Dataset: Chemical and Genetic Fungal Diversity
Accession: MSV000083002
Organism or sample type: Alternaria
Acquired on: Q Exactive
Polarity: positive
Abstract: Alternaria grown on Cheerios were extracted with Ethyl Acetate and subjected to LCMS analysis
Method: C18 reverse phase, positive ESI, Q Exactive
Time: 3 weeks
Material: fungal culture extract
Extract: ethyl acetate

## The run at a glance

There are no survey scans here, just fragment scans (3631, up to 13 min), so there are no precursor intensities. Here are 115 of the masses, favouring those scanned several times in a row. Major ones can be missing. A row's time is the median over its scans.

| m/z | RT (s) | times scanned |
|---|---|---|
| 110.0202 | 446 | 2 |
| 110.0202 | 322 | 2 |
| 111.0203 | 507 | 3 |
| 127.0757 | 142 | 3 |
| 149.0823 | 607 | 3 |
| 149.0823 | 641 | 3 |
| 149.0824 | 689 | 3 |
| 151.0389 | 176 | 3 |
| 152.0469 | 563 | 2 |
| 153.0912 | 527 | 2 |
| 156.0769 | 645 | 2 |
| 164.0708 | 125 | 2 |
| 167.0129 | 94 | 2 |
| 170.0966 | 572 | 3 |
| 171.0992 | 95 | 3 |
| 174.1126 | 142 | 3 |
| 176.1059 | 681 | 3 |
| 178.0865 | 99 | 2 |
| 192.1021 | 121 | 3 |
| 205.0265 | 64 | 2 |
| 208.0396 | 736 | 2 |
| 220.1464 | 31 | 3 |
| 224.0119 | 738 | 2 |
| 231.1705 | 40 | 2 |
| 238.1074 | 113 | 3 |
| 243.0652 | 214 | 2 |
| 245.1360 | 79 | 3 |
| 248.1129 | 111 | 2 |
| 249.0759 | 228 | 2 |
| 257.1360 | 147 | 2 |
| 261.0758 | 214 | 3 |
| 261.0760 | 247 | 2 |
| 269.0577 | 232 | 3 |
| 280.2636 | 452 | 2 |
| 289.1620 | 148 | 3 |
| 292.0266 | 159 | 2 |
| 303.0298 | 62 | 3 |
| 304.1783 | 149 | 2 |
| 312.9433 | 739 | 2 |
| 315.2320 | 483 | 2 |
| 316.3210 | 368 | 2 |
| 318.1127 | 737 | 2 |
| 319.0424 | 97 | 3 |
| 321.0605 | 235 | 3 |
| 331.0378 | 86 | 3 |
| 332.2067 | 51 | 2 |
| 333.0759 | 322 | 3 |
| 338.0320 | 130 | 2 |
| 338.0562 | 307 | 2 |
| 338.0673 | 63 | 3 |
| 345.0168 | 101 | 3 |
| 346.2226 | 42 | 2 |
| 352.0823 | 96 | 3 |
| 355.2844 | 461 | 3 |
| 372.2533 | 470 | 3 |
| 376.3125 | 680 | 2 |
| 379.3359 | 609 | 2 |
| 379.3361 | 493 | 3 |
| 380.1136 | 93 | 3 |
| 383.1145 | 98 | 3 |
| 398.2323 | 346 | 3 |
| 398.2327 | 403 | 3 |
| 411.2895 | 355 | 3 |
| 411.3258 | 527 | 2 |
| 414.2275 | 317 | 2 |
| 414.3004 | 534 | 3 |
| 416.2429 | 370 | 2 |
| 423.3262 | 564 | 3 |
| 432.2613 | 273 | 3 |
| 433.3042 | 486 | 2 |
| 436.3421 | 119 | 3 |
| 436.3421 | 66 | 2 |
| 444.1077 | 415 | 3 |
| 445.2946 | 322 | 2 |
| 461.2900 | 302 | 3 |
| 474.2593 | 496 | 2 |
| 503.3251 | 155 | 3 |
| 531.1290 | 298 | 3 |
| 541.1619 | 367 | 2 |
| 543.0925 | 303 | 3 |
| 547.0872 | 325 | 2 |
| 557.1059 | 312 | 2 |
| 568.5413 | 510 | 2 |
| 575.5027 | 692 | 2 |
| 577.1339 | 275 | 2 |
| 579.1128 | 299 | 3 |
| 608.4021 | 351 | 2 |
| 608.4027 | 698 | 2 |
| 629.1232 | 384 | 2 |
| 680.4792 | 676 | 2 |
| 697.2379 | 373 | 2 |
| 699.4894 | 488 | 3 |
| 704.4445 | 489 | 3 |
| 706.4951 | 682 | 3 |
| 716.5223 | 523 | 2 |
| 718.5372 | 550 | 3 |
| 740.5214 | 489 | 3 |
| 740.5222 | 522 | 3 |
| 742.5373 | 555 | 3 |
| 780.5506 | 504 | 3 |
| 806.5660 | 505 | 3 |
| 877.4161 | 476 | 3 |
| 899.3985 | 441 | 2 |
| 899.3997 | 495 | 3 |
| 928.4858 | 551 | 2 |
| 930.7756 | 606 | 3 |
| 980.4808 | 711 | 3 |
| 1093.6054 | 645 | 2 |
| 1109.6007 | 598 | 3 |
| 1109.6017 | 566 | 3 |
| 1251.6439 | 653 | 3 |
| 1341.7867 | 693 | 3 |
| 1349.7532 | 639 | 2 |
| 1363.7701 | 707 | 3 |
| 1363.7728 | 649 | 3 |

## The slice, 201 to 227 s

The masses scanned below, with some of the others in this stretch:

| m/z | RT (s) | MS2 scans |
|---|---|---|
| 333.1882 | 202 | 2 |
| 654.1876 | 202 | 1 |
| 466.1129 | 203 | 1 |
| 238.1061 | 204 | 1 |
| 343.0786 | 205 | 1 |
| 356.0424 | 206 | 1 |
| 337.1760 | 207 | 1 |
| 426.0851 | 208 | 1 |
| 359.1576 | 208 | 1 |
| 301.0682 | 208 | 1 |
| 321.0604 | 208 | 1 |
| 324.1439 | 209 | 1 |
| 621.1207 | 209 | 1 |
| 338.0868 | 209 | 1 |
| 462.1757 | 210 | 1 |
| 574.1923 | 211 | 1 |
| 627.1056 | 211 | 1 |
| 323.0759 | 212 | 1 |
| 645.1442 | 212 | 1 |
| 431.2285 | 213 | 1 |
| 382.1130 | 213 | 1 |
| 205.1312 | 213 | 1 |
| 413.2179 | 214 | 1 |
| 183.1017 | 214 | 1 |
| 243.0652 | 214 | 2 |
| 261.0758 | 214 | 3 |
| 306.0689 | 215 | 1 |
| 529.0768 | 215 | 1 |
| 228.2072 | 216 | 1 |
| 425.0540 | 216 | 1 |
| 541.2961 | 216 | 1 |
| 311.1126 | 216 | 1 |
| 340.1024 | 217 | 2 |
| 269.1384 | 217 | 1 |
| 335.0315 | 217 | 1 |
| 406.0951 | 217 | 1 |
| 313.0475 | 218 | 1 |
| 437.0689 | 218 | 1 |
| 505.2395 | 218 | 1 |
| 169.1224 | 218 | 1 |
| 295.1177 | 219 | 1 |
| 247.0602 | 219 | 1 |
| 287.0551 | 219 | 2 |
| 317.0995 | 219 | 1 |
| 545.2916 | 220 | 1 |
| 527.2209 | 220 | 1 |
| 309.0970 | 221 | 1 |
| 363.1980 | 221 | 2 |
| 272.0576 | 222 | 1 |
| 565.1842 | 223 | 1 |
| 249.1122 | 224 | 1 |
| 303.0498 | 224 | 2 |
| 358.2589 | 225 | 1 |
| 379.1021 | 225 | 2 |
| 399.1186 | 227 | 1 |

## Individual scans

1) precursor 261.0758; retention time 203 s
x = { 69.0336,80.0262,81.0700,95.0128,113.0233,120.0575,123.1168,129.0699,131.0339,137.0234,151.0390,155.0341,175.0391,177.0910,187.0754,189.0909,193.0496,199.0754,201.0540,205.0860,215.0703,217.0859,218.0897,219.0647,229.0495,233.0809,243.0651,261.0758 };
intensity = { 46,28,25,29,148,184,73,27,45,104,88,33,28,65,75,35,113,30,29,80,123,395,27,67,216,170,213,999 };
Composition C14H13O5+; not identified further. (p = 1.00).
Peak assignments: 261.0758: precursor | 243.0651: C14H11O4+ (H2O lost) | 233.0809: C13H13O4+ (CO lost) | 229.0495: C13H9O4+ (CH4O lost) | 219.0647: C12H11O4+ (C2H2O lost) | 217.0859: C13H13O3+ (CO2 lost) | 215.0703: C13H11O3+ (CH2O2 lost) | 205.0860: C12H13O3+ (C2O2 lost) | 201.0540: C12H9O3+ (C2H4O2 lost) | 199.0754: C13H11O2+ (CH2O3 lost) | 193.0496: C10H9O4+ (C4H4O lost) | 189.0909: C12H13O2+ (C2O3 lost) | 187.0754: C12H11O2+ (C2H2O3 lost) | 177.0910: C11H13O2+ (C3O3 lost) | 175.0391: C10H7O3+ (C4H6O2 lost) | 155.0341: C7H7O4+ | 151.0390: C8H7O3+ | 137.0234: C7H5O3+ | 131.0339: C5H7O4+ | 129.0699: C10H9+ | 120.0575: C8H8O+• | 113.0233: C5H5O3+ | 95.0128: C5H3O2+ | 81.0700: C6H9+ | 69.0336: C4H5O+

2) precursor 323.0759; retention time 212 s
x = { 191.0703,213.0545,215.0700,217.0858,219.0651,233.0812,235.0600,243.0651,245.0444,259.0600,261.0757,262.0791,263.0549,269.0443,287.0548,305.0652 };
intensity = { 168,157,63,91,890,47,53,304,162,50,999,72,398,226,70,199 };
Composition C15H15O8+; not identified further. (p = 1.00).
Peak assignments: 305.0652: C15H13O7+ (H2O lost) | 287.0548: C15H11O6+ (2 H2O lost) | 269.0443: C15H9O5+ (3 H2O lost) | 263.0549: C13H11O6+ (C2H4O2 lost) | 261.0757: C14H13O5+ (CH2O3 lost) | 259.0600: C14H11O5+ (CH2O2 + H2O lost) | 245.0444: C13H9O5+ (C2H6O3 lost) | 243.0651: C14H11O4+ (CH4O4 lost) | 235.0600: C12H11O5+ (C3H4O3 lost) | 233.0812: C13H13O4+ (C2H2O4 lost) | 219.0651: C12H11O4+ | 217.0858: C13H13O3+ | 215.0700: C13H11O3+ | 213.0545: C13H9O3+ | 191.0703: C11H11O3+

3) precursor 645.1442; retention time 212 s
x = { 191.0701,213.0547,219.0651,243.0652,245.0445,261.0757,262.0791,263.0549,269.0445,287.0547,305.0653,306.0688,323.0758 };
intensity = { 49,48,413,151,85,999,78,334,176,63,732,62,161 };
Composition C30H29O16+; not identified further. (p = 0.94).
Peak assignments: 323.0758: C15H15O8+ | 305.0653: C15H13O7+ | 287.0547: C15H11O6+ | 269.0445: C15H9O5+ | 263.0549: C13H11O6+ | 261.0757: C14H13O5+ | 245.0445: C13H9O5+ | 243.0652: C14H11O4+ | 219.0651: C12H11O4+ | 213.0547: C13H9O3+ | 191.0701: C11H11O3+

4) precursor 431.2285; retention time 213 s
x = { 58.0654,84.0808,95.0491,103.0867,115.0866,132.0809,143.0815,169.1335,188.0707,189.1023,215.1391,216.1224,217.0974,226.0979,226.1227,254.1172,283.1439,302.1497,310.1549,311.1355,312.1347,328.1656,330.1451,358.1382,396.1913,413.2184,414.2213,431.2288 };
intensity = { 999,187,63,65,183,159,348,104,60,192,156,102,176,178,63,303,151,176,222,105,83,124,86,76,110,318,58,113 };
C22H31N4O5+; most likely C22H30N4O5 as [M+H]+. No structure assigned. (p = 0.93). Class: Carboxylic acids and derivatives.
Peak assignments: 431.2288: precursor | 413.2184: C22H29N4O4+ (H2O lost) | 396.1913: C22H26N3O4+ (H2O + NH3 lost) | 330.1451: C17H20N3O4+ | 328.1656: C18H22N3O3+ | 312.1347: C17H18N3O3+ | 311.1355: C13H19N4O5+ | 310.1549: C18H20N3O2+ | 302.1497: C16H20N3O3+ | 283.1439: C17H19N2O2+ | 254.1172: C16H16NO2+ | 226.1227: C15H16NO+ | 226.0979: C13H12N3O+ | 217.0974: C12H13N2O2+ | 216.1224: C10H18NO4+ | 215.1391: C10H19N2O3+ | 189.1023: C11H13N2O+ | 188.0707: C11H10NO2+ | 169.1335: C9H17N2O+ | 143.0815: C6H11N2O2+ | 132.0809: C9H10N+ | 115.0866: C5H11N2O+ | 103.0867: C4H11N2O+ | 95.0491: C6H7O+ | 84.0808: C5H10N+ | 58.0654: C3H8N+
Structure candidates for C22H30N4O5 [M+H]+, most likely first: CC1C(=O)NC(CC(C)(C)O)C(=O)N(C)C(=Cc2ccccc2)C(=O)NCC(=O)N1C (in silico): 13% | other: 87%

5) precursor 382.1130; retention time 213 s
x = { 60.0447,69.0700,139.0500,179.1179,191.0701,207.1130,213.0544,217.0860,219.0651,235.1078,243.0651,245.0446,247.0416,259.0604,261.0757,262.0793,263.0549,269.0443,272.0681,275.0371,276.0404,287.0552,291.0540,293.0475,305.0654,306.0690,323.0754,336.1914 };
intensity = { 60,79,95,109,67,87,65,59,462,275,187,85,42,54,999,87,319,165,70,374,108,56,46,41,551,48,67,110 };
C17H20NO9+; most likely C17H16O9 as [M+NH4]+. No structure assigned. (p = 0.93).
Peak assignments: 323.0754: C15H15O8+ (C2H5NO lost) | 305.0654: C15H13O7+ (C2H7NO2 lost) | 287.0552: C15H11O6+ | 269.0443: C15H9O5+ | 263.0549: C13H11O6+ | 261.0757: C14H13O5+ | 259.0604: C14H11O5+ | 245.0446: C13H9O5+ | 243.0651: C14H11O4+ | 219.0651: C12H11O4+ | 217.0860: C13H13O3+ | 213.0544: C13H9O3+ | 191.0701: C11H11O3+ | 69.0700: C5H9+

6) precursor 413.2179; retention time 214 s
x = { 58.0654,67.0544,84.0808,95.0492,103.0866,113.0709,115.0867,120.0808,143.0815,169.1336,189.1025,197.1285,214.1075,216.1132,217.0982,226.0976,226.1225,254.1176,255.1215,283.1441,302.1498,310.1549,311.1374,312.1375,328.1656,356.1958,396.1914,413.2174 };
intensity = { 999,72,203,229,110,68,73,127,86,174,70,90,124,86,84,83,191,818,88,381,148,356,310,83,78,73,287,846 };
Comes out with scan 4, and the two masses fit one molecule, C22H30N4O5, as [M+H]+ there and [M+H-H2O]+ here. So this ion is probably C22H29N4O4+.
Peak assignments: 413.2174: precursor | 396.1914: C22H26N3O4+ (NH3 lost) | 328.1656: C18H22N3O3+ (C4H7NO lost) | 310.1549: C18H20N3O2+ | 302.1498: C16H20N3O3+ | 283.1441: C17H19N2O2+ | 254.1176: C16H16NO2+ | 226.1225: C15H16NO+ | 226.0976: C13H12N3O+ | 217.0982: C12H13N2O2+ | 216.1132: C12H14N3O+ | 214.1075: C10H16NO4+ | 197.1285: C10H17N2O2+ | 189.1025: C11H13N2O+ | 169.1336: C9H17N2O+ | 143.0815: C6H11N2O2+ | 120.0808: C8H10N+ | 115.0867: C5H11N2O+ | 113.0709: C5H9N2O+ | 103.0866: C4H11N2O+ | 95.0492: C6H7O+ | 84.0808: C5H10N+ | 67.0544: C5H7+ | 58.0654: C3H8N+

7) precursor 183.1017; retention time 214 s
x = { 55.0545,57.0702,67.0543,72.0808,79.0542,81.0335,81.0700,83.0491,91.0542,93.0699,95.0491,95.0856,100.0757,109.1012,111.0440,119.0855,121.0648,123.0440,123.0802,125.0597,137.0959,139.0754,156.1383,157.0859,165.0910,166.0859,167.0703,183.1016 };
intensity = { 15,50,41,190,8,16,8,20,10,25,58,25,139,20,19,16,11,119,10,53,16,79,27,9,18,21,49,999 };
Composition C10H15O3+; not identified further. (p = 0.98).
Peak assignments: 183.1016: precursor | 167.0703: C9H11O3+ (CH4 lost) | 165.0910: C10H13O2+ (H2O lost) | 157.0859: C8H13O3+ (C2H2 lost) | 139.0754: C8H11O2+ (C2H4O lost) | 137.0959: C9H13O+ (CH2O2 lost) | 125.0597: C7H9O2+ (C3H6O lost) | 123.0802: C8H11O+ (C2H4O2 lost) | 123.0440: C7H7O2+ (C3H8O lost) | 121.0648: C8H9O+ (C2H6O2 lost) | 119.0855: C9H11+ (CH2O2 + H2O lost) | 111.0440: C6H7O2+ (C4H8O lost) | 109.1012: C8H13+ (C2H2O3 lost) | 95.0856: C7H11+ (C3H4O3 lost) | 95.0491: C6H7O+ (C4H8O2 lost) | 93.0699: C7H9+ (C3H6O3 lost) | 91.0542: C7H7+ (C3H8O3 lost) | 83.0491: C5H7O+ | 81.0700: C6H9+ | 81.0335: C5H5O+ | 79.0542: C6H7+ | 67.0543: C5H7+ | 57.0702: C4H9+ | 55.0545: C4H7+

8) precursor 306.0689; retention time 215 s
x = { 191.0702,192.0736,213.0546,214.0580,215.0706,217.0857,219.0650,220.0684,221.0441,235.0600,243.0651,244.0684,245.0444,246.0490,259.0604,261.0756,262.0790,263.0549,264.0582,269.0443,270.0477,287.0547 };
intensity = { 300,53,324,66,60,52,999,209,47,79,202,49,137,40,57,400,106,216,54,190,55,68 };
C15H13O7+; most likely C15H12O7 as [M+H]+. No structure assigned. The selected precursor is its M+1 isotope peak. (p = 0.79)

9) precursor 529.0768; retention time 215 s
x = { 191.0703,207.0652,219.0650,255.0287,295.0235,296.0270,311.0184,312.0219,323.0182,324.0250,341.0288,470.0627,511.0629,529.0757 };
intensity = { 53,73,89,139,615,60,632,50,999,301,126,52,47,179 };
Best ion formula, uncertain: C28H17O11+. This ion alone may not settle the call. (p = 0.56).
Peak assignments: 529.0757: precursor | 341.0288: C17H9O8+

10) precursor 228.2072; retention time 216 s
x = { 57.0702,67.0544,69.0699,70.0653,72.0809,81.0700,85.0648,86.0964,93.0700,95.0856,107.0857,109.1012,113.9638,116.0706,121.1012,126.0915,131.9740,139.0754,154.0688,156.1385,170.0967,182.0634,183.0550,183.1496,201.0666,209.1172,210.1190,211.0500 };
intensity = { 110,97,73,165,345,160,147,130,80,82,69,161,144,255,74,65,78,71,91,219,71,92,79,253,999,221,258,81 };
Composition C12H26N3O+; not identified further. This scan alone may not settle the call.

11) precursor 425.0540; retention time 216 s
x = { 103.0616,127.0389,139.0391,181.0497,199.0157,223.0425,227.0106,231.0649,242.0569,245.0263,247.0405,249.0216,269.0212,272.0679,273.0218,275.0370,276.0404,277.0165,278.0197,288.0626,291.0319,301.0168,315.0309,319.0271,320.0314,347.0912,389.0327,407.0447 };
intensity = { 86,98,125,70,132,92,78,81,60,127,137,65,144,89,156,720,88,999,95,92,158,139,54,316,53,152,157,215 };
Neutral losses: H2O to 407.0447, 2 H2O to 389.0327. Fragments with one fitting formula: 139.0391 C7H7O3+, 127.0389 C6H7O3+. No confident formula. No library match.

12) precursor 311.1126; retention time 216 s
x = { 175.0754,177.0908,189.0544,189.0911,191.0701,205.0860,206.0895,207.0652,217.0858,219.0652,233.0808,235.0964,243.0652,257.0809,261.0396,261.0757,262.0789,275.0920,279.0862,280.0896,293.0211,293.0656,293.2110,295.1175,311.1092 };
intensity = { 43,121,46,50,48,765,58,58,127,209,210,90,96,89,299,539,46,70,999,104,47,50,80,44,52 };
Composition C15H19O7+; not identified further. (p = 1.00).
Peak assignments: 311.1092: precursor | 279.0862: C14H15O6+ (CH4O lost) | 275.0920: C15H15O5+ (2 H2O lost) | 261.0757: C14H13O5+ | 257.0809: C15H13O4+ (3 H2O lost) | 243.0652: C14H11O4+ | 235.0964: C13H15O4+ (C2H4O3 lost) | 233.0808: C13H13O4+ (C2H6O3 lost) | 219.0652: C12H11O4+ (C3H8O3 lost) | 217.0858: C13H13O3+ (C2H6O4 lost) | 207.0652: C11H11O4+ | 205.0860: C12H13O3+ | 191.0701: C11H11O3+ | 189.0911: C12H13O2+ | 189.0544: C11H9O3+ | 177.0908: C11H13O2+ | 175.0754: C11H11O2+

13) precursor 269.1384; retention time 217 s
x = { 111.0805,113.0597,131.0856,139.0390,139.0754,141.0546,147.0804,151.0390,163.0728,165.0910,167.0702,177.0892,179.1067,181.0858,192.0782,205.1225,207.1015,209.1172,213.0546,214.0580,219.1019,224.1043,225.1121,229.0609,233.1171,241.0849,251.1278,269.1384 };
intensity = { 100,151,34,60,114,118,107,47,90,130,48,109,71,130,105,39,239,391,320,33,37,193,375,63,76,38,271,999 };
Tentatively COc1cc(C(C)=CC(C)(O)C(C)O)oc(=O)c1C or a related isomer (C14H20O5, [M+H]+). (p = 0.50).
Peak assignments: 269.1384: precursor | 251.1278: C14H19O4+ (H2O lost) | 233.1171: C14H17O3+ (2 H2O lost) | 225.1121: C12H17O4+ (C2H4O lost) | 224.1043: C12H16O4+• | 219.1019: C13H15O3+ | 209.1172: C12H17O3+ (C2H4O2 lost) | 207.1015: C12H15O3+ (C2H6O2 lost) | 205.1225: C13H17O2+ (CH2O2 + H2O lost) | 192.0782: C11H12O3+• | 181.0858: C10H13O3+ (C4H8O2 lost) | 179.1067: C11H15O2+ (C3H6O3 lost) | 167.0702: C9H11O3+ | 165.0910: C10H13O2+ | 151.0390: C8H7O3+ | 147.0804: C10H11O+ | 141.0546: C7H9O3+ | 139.0754: C8H11O2+ | 139.0390: C7H7O3+ | 131.0856: C10H11+ | 113.0597: C6H9O2+ | 111.0805: C7H11O+
Structure candidates for C14H20O5 [M+H]+, most likely first: COc1cc(C(C)=CC(C)(O)C(C)O)oc(=O)c1C: 19% | other: 81%

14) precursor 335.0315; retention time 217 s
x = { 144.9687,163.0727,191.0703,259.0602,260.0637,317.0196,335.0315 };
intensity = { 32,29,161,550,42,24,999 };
Ranked ion formulas (unconfirmed): C15H12O7P+ 0.86; C16H12ClO6+ 0.10. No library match.

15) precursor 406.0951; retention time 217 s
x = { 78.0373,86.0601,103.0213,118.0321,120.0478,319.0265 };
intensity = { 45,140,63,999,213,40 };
Best ion formula, uncertain: C19H20NO7S+. (p = 0.68).
Peak assignments: 319.0265: C15H11O6S+ (C4H9NO lost) | 120.0478: C4H10NOS+ | 118.0321: C4H8NOS+ | 103.0213: C4H7OS+ | 86.0601: C4H8NO+ | 78.0373: C2H8NS+

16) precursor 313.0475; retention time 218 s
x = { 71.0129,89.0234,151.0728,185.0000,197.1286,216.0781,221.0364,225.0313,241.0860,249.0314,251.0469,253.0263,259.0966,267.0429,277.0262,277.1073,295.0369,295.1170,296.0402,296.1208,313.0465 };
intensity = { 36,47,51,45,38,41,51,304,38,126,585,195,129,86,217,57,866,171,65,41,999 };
C14H14ClO6+; most likely C14H13ClO6 as [M+H]+. No structure assigned. (p = 0.97).
Peak assignments: 313.0465: precursor | 295.0369: C14H12ClO5+ (H2O lost) | 277.0262: C14H10ClO4+ (2 H2O lost) | 267.0429: C13H12ClO4+ (CH2O2 lost) | 253.0263: C12H10ClO4+ (C2H4O2 lost) | 251.0469: C13H12ClO3+ (CH2O3 lost) | 249.0314: C13H10ClO3+ (CH2O2 + H2O lost) | 225.0313: C11H10ClO3+ (C3H4O3 lost) | 221.0364: C12H10ClO2+ (C2H4O4 lost) | 185.0000: C8H6ClO3+ | 89.0234: C3H5O3+ | 71.0129: C3H3O2+

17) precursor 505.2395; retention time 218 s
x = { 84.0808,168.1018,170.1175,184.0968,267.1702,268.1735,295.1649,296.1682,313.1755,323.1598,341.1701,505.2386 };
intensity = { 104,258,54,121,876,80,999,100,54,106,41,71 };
Ranked ion formulas (unconfirmed): C22H37N2O11+ 0.87; C23H41N2O6S2+ 0.08. The first would be C22H36N2O11 as [M+H]+. Assuming C22H37N2O11+: peaks explained: 341.1701 C16H25N2O6+, 323.1598 C16H23N2O5+, 313.1755 C15H25N2O5+, 295.1649 C15H23N2O4+, 267.1702 C14H23N2O3+, 184.0968 C9H14NO3+, 170.1175 C9H16NO2+, 168.1018 C9H14NO2+, 84.0808 C5H10N+. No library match.

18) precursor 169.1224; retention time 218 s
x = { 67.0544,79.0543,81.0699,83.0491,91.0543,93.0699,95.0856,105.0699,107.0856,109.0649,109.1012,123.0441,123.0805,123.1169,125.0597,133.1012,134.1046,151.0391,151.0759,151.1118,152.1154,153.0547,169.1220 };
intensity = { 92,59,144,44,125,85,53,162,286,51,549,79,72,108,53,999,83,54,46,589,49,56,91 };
Composition C10H17O2+; not identified further. (p = 1.00). Class: Lactones.
Peak assignments: 169.1220: precursor | 151.1118: C10H15O+ (H2O lost) | 133.1012: C10H13+ (2 H2O lost) | 125.0597: C7H9O2+ (C3H8 lost) | 123.1169: C9H15+ (CH2O2 lost) | 123.0805: C8H11O+ (C2H6O lost) | 109.1012: C8H13+ (C2H4O2 lost) | 109.0649: C7H9O+ (C3H8O lost) | 107.0856: C8H11+ (C2H6O2 lost) | 105.0699: C8H9+ | 95.0856: C7H11+ (C3H6O2 lost) | 93.0699: C7H9+ (C3H8O2 lost) | 91.0543: C7H7+ | 83.0491: C5H7O+ (C5H10O lost) | 81.0699: C6H9+ (C4H8O2 lost) | 79.0543: C6H7+ (C4H10O2 lost) | 67.0544: C5H7+

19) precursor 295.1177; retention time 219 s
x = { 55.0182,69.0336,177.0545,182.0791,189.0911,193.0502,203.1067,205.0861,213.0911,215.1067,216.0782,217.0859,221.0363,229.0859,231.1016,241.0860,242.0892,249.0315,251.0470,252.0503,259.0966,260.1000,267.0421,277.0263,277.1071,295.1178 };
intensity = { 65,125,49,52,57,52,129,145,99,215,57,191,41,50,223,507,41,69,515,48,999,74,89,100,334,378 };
C15H19O6+; most likely C15H18O6 as [M+H]+. No structure assigned. (p = 0.95).
Peak assignments: 295.1178: precursor | 277.1071: C15H17O5+ (H2O lost) | 259.0966: C15H15O4+ (2 H2O lost) | 241.0860: C15H13O3+ (3 H2O lost) | 231.1016: C14H15O3+ (CH2O2 + H2O lost) | 229.0859: C14H13O3+ | 217.0859: C13H13O3+ (C2H6O3 lost) | 215.1067: C14H15O2+ (CH4O4 lost) | 213.0911: C14H13O2+ | 205.0861: C12H13O3+ (C3H6O3 lost) | 203.1067: C13H15O2+ (C2H4O4 lost) | 193.0502: C10H9O4+ | 189.0911: C12H13O2+ | 177.0545: C10H9O3+ | 69.0336: C4H5O+ | 55.0182: C3H3O+
Structure candidates for C15H18O6 [M+H]+, most likely first: COc1cc(O)c2c(c1)C1CC(O)C(O)CC1(C)OC2=O: 29% | Scytalol A, COc1cc(O)c2c(c1)C(O)C1CC(C)(O)OCC1C2=O: 3% | other: 68%

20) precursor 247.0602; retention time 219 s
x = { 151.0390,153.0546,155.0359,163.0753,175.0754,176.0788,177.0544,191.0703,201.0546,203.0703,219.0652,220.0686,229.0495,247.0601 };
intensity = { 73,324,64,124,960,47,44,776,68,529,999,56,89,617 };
Composition C13H11O5+; not identified further. (p = 1.00).
Peak assignments: 247.0601: precursor | 229.0495: C13H9O4+ (H2O lost) | 219.0652: C12H11O4+ (CO lost) | 203.0703: C12H11O3+ (CO2 lost) | 201.0546: C12H9O3+ (CH2O2 lost) | 191.0703: C11H11O3+ (C2O2 lost) | 177.0544: C10H9O3+ (C3H2O2 lost) | 175.0754: C11H11O2+ (C2O3 lost) | 163.0753: C10H11O2+ (C3O3 lost) | 151.0390: C8H7O3+ (C5H4O2 lost)

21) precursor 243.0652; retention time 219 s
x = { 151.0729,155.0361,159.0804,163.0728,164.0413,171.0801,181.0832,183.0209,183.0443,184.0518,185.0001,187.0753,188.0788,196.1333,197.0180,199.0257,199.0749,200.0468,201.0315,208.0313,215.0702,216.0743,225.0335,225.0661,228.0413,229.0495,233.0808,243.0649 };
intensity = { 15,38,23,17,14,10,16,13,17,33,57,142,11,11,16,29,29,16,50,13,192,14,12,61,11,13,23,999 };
Composition C14H11O4+; not identified further. This scan alone may not settle the call. (p = 0.91).
Peak assignments: 243.0649: precursor | 229.0495: C13H9O4+ (CH2 lost) | 215.0702: C13H11O3+ (CO lost) | 199.0749: C13H11O2+ (CO2 lost) | 187.0753: C12H11O2+ (C2O2 lost) | 184.0518: C12H8O2+• | 183.0443: C12H7O2+ (C2H4O2 lost) | 171.0801: C12H11O+ (C2O3 lost) | 159.0804: C11H11O+ (C3O3 lost)

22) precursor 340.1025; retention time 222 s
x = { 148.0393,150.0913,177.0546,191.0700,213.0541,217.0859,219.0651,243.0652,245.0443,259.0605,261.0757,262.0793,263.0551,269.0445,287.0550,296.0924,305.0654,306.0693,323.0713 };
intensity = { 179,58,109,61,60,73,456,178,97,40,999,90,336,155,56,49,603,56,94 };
C15H18NO8+; most likely C15H14O8 as [M+NH4]+. No structure assigned. (p = 0.98).
Peak assignments: 305.0654: C15H13O7+ (H2O + NH3 lost) | 287.0550: C15H11O6+ (2 H2O + NH3 lost) | 269.0445: C15H9O5+ | 263.0551: C13H11O6+ (C2H7NO2 lost) | 261.0757: C14H13O5+ (CH5NO3 lost) | 259.0605: C14H11O5+ | 245.0443: C13H9O5+ | 243.0652: C14H11O4+ | 219.0651: C12H11O4+ | 217.0859: C13H13O3+ | 213.0541: C13H9O3+ | 191.0700: C11H11O3+ | 177.0546: C10H9O3+ | 150.0913: C9H12NO+
Structure candidates for C15H14O8 [M+NH4]+, most likely first: COc1cc(O)c(C(=O)O)c(C2=CC(=O)OC2(C)CC(=O)O)c1: 30% | COc1cc(O)c2c(c1)C1(CC(=O)O)OC(=O)CC1(C)OC2=O: 16% | COc1cc(O)c2c(c1)C(=CC(=O)O)C(C)(CC(=O)O)OC2=O: 14% | COc1cc(O)c2c(c1)C1(CC(=O)OC1(C)CC(=O)O)OC2=O: 6% | other: 34%

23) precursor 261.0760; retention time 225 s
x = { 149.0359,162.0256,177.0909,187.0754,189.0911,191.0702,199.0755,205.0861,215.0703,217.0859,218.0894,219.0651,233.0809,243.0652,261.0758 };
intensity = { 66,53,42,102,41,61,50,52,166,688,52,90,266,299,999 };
Composition C14H13O5+; not identified further. (p = 1.00).
Peak assignments: 261.0758: precursor | 243.0652: C14H11O4+ (H2O lost) | 233.0809: C13H13O4+ (CO lost) | 219.0651: C12H11O4+ (C2H2O lost) | 217.0859: C13H13O3+ (CO2 lost) | 215.0703: C13H11O3+ (CH2O2 lost) | 205.0861: C12H13O3+ (C2O2 lost) | 199.0755: C13H11O2+ (CH2O3 lost) | 191.0702: C11H11O3+ (C3H2O2 lost) | 189.0911: C12H13O2+ (C2O3 lost) | 187.0754: C12H11O2+ (C2H2O3 lost) | 177.0909: C11H13O2+ (C3O3 lost)

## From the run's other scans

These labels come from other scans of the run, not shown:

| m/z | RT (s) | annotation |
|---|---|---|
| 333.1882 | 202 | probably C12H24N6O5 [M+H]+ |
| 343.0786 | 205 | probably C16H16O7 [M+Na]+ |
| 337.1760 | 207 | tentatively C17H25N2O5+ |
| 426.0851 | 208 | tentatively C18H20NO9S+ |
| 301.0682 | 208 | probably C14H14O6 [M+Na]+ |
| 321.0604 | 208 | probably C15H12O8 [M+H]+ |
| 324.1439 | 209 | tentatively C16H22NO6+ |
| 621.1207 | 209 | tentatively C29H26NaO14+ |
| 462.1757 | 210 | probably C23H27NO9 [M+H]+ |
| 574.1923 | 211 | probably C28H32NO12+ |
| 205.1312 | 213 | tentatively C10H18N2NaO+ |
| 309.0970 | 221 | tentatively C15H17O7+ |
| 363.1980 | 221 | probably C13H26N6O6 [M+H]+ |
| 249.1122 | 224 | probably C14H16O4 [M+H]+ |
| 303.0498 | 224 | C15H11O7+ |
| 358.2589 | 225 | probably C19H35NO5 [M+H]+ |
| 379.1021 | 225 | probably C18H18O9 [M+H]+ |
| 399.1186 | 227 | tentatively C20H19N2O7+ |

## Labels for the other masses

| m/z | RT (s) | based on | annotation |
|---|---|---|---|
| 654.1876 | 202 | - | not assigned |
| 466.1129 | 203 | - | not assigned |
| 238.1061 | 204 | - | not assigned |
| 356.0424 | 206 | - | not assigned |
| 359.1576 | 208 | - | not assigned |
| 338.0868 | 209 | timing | probably [M+NH4]+ of the molecule that gives 321.0604 (C15H12O8) |
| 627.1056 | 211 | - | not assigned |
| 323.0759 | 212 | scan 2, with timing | probably [M+H]+ of the molecule that gives 340.1024 (C15H14O8) |
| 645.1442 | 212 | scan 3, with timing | probably [2M+H]+ of the molecule that gives 340.1024 (C15H14O8) |
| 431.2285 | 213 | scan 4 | probably C22H30N4O5 [M+H]+ |
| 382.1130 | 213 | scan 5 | probably C17H16O9 [M+NH4]+ |
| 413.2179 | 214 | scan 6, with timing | probably [M+H-H2O]+ of the molecule that gives 431.2285 (C22H30N4O5) |
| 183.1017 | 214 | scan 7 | C10H15O3+ |
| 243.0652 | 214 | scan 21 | probably C14H11O4+ |
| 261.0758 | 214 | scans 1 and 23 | C14H13O5+ |
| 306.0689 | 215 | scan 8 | perhaps an isotope peak of C15H13O7+ |
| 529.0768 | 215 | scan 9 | tentatively C28H17O11+ |
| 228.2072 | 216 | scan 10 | probably C12H26N3O+ |
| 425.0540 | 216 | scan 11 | not assigned |
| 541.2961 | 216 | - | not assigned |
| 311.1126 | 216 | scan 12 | C15H19O7+ |
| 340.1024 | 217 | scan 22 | probably C15H14O8 [M+NH4]+ |
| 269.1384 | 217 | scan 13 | tentatively COc1cc(C(C)=CC(C)(O)C(C)O)oc(=O)c1C or an isomer, C14H20O5 [M+H]+ |
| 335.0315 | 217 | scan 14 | not assigned |
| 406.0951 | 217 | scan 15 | tentatively C19H20NO7S+ |
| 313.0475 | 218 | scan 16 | probably C14H13ClO6 [M+H]+ |
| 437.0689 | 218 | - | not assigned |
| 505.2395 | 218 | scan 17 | not assigned |
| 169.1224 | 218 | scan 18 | C10H17O2+ |
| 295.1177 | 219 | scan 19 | probably C15H18O6 [M+H]+ |
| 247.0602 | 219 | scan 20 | C13H11O5+ |
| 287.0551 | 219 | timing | probably [M+H-2H2O]+ of the molecule that gives 340.1024 (C15H14O8) |
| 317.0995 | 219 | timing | probably [M+Na]+ of the molecule that gives 295.1177 (C15H18O6) |
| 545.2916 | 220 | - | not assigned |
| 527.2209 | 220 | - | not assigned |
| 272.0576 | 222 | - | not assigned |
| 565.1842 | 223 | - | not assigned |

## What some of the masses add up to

- At 208 s, 2 masses probably come from one molecule, C15H12O8: 321.0604 [M+H]+ and 338.0868 [M+NH4]+.
- At 213 s, 2 masses probably come from one molecule, C22H30N4O5: 431.2285 [M+H]+ and 413.2179 [M+H-H2O]+.
- At 217 s, 4 masses probably come from one molecule, C15H14O8: 340.1024 [M+NH4]+, 323.0759 [M+H]+, 287.0551 [M+H-2H2O]+ and 645.1442 [2M+H]+.
- At 219 s, 2 masses probably come from one molecule, C15H18O6: 295.1177 [M+H]+ and 317.0995 [M+Na]+.